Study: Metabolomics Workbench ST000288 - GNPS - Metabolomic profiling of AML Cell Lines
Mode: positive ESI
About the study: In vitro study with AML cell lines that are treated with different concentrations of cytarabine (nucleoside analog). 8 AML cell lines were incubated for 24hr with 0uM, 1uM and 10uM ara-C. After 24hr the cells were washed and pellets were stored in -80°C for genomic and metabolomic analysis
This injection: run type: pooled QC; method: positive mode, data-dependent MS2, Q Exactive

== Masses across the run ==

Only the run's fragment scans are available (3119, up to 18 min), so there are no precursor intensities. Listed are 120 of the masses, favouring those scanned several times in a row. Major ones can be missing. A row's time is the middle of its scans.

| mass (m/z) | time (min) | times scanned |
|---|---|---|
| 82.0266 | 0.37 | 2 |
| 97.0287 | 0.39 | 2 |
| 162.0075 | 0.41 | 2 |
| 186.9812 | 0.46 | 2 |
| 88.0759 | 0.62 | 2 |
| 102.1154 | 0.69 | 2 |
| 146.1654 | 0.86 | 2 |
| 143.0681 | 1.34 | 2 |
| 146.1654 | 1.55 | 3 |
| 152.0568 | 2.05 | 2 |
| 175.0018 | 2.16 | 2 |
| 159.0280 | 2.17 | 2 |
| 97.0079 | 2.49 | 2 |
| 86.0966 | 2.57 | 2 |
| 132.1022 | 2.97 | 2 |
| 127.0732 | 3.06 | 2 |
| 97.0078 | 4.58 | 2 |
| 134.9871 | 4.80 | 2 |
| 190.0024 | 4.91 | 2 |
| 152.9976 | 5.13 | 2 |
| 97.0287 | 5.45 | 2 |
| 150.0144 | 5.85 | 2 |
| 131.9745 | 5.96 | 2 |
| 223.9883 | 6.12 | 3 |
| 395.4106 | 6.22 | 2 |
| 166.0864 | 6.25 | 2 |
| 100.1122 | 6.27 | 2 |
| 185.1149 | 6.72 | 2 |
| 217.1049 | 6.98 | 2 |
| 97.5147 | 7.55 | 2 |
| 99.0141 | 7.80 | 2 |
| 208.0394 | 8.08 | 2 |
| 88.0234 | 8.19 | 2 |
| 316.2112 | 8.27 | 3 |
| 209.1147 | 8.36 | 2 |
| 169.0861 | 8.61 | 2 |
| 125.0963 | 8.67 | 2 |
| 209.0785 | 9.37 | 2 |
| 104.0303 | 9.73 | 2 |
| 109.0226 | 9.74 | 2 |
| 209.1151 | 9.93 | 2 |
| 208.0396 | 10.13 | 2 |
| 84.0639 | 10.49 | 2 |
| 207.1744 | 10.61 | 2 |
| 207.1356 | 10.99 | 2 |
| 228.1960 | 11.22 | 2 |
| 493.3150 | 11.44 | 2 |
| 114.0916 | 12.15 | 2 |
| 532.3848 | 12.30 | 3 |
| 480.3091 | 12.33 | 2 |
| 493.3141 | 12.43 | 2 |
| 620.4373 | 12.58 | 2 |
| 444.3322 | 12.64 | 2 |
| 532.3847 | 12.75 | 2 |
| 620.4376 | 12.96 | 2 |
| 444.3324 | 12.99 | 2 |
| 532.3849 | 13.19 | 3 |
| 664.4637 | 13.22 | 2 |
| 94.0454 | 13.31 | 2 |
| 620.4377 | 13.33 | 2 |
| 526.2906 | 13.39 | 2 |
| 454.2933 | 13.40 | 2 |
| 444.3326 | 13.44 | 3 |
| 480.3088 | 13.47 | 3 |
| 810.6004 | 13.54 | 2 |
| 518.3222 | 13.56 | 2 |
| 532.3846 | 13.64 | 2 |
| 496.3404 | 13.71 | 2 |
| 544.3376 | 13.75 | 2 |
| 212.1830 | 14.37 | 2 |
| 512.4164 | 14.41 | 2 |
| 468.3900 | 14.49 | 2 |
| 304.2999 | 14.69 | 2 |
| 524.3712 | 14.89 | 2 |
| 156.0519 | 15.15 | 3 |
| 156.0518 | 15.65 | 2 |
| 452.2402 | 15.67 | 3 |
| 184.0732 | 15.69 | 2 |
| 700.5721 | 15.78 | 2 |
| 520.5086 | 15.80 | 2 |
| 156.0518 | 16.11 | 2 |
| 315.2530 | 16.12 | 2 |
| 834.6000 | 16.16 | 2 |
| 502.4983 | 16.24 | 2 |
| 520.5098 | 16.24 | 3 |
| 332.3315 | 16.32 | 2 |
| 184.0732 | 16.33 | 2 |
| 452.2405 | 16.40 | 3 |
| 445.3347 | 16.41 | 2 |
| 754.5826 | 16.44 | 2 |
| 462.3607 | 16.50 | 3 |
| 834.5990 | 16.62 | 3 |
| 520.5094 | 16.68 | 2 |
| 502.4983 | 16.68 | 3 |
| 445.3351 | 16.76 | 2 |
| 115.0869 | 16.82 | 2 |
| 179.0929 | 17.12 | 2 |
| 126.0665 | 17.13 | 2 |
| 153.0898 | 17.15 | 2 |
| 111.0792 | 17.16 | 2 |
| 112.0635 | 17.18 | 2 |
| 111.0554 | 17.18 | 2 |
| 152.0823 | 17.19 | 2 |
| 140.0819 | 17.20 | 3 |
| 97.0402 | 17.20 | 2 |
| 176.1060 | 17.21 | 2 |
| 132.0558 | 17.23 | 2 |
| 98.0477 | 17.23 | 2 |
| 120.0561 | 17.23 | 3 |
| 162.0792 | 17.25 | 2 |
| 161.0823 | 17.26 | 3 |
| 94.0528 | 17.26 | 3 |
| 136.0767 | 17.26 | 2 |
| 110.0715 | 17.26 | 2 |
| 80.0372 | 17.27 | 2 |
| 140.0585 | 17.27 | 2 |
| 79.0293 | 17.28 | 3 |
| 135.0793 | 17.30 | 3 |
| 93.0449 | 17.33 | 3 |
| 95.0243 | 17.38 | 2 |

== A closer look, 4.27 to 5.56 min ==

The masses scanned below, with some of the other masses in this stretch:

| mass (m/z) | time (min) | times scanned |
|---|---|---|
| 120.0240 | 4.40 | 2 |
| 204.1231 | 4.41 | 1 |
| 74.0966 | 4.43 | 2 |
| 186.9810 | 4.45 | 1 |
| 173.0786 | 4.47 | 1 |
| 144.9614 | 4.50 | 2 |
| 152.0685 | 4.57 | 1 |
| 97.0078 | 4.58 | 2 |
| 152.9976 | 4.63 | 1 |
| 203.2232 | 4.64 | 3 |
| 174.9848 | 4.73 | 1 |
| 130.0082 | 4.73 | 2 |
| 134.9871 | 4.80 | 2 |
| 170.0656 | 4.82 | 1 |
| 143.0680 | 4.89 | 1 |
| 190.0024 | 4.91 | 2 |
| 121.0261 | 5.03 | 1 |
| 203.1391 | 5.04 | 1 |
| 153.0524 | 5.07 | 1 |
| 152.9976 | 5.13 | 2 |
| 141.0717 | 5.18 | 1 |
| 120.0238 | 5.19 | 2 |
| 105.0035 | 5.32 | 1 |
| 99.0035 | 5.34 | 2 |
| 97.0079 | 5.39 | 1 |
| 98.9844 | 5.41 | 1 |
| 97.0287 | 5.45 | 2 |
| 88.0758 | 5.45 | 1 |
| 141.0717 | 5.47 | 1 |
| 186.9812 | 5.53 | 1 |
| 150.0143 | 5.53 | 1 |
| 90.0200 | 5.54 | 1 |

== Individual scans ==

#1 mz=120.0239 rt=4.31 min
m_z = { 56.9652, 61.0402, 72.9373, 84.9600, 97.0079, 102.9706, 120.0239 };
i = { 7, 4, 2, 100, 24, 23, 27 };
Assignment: Reads as inorganic or metal-containing ion. (p = 0.80)

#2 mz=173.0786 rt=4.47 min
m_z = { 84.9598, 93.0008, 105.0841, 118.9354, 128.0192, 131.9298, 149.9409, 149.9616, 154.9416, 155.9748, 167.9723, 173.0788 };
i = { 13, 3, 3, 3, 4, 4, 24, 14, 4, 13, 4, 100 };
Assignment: Ion formula C6H14NaO4+; adduct and structure open. This ion alone may not settle the call.

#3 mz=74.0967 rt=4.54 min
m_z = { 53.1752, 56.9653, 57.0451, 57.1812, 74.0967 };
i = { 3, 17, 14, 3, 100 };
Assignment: Tentative composition C4H12N+. A better scan would help confirm this.

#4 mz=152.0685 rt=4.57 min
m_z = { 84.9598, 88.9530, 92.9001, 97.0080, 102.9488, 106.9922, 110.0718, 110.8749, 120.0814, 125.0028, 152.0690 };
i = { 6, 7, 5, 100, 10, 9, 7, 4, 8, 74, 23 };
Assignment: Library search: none. No confident formula.

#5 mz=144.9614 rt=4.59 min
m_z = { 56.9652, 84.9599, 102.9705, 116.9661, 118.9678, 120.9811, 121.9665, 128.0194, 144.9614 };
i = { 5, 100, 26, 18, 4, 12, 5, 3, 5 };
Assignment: Reads as inorganic or metal-containing ion. (p = 0.80)

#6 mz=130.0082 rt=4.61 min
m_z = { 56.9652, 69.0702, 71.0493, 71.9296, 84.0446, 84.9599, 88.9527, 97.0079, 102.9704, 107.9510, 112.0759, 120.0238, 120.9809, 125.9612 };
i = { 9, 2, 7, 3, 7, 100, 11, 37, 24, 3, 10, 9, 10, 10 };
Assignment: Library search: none. No confident formula.

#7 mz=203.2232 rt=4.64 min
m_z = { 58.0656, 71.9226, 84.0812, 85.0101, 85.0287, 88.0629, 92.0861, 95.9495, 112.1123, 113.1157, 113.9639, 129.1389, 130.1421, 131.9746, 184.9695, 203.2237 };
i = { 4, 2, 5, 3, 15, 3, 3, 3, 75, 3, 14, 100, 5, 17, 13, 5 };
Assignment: [M+H]+ of C10H26N4: Spermine, NCCCNCCCCNCCCN, or an isomer much like it. Some main peaks are unassigned, so the spectrum may be mixed.

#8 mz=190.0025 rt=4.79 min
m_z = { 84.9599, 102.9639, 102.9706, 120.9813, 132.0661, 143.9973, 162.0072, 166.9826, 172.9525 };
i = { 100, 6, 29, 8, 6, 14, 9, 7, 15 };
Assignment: Reads as inorganic or metal-containing ion. (p = 0.80)

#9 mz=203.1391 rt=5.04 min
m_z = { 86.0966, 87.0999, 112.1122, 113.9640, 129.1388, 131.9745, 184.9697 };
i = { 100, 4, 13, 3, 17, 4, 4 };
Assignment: Likely formula C9H18N2O3 ([M+H]+, ion C9H19N2O3+). (p = 0.73). Class: Carboxylic acids and derivatives.
Structure candidates for C9H18N2O3 [M+H]+, most likely first: Leu-ala, CC(C)CC(N)C(=O)NC(C)C(=O)O, p=23%; Ala-Ile, CCC(C)C(NC(=O)C(C)N)C(=O)O, p=5%; Ala-Leu, CC(C)CC(NC(=O)C(C)N)C(=O)O, p=4%; none of these, p=68%
Peak assignments: m/z 86.0966 C5H12N+; m/z 112.1122 C7H14N+ loss of C2H5NO3; m/z 129.1388 C7H17N2+ loss of C2H2O3

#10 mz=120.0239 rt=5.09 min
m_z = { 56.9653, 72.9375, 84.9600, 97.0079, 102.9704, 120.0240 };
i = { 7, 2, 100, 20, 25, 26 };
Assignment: Reads as inorganic or metal-containing ion. (p = 0.80)

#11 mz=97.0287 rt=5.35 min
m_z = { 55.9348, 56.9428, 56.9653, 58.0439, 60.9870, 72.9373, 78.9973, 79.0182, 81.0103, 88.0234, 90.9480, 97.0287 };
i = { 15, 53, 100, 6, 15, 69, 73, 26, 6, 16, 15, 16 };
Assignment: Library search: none. No confident formula. Neutral losses: H2O to 79.0182.

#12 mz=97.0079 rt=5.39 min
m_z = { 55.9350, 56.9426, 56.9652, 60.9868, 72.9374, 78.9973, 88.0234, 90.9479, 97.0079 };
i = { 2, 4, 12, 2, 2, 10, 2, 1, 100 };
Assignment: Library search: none. No confident formula. Neutral losses: H2O to 78.9973, 2 H2O to 60.9868.

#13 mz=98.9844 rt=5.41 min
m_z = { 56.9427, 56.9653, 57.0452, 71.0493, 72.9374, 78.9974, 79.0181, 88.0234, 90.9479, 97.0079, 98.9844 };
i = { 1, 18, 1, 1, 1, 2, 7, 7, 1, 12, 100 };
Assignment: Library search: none. No confident formula.

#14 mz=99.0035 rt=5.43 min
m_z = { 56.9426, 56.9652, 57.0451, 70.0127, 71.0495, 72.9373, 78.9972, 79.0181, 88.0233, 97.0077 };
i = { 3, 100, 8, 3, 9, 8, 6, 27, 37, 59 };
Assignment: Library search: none. No confident formula.

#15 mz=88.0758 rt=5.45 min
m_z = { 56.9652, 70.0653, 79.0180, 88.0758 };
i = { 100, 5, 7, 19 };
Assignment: Tentative composition C4H10NO+. Some main peaks are unassigned, so the spectrum may be mixed.

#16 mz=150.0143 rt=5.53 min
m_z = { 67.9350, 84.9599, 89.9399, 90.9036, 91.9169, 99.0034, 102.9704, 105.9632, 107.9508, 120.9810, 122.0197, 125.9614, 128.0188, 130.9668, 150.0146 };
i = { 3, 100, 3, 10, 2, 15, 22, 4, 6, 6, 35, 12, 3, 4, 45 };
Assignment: Reads as inorganic or metal-containing ion. (p = 0.80)

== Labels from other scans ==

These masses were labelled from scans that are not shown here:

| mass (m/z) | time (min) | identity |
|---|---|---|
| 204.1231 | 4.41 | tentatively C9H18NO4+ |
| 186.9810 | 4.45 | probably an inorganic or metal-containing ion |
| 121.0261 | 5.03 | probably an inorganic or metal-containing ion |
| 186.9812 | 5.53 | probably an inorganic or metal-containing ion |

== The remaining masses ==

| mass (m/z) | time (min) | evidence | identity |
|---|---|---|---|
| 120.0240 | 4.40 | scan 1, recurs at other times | probably an inorganic or metal-containing ion (perhaps background, or a peak's tail) |
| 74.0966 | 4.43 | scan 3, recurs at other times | tentatively C4H12N+ (perhaps background, or a peak's tail) |
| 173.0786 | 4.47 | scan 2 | probably C6H14NaO4+ |
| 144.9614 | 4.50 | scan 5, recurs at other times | probably an inorganic or metal-containing ion (perhaps background, or a peak's tail) |
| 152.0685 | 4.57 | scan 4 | unknown |
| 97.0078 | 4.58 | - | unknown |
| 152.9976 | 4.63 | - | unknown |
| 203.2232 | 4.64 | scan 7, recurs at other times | likely Spermine or an isomer, C10H26N4 [M+H]+ (the spectrum may be mixed) (perhaps background, or a peak's tail) |
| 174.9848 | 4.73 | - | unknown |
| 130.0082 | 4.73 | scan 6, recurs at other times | unknown (perhaps background, or a peak's tail) |
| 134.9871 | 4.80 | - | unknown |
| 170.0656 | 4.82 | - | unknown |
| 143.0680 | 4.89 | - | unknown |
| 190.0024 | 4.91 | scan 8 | probably an inorganic or metal-containing ion |
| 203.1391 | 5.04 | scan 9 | probably C9H18N2O3 [M+H]+ |
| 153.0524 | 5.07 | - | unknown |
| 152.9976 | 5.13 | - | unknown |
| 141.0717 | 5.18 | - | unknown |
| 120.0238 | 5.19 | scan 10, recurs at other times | probably an inorganic or metal-containing ion (perhaps background, or a peak's tail) |
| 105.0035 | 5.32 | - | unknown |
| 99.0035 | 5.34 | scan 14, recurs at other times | unknown (perhaps background, or a peak's tail) |
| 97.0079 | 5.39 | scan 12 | unknown |
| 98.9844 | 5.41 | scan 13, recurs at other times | unknown (perhaps background, or a peak's tail) |
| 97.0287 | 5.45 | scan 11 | unknown |
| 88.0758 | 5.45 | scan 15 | tentatively C4H10NO+ (the spectrum may be mixed) |
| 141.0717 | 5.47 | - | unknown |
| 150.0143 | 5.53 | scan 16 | probably an inorganic or metal-containing ion |
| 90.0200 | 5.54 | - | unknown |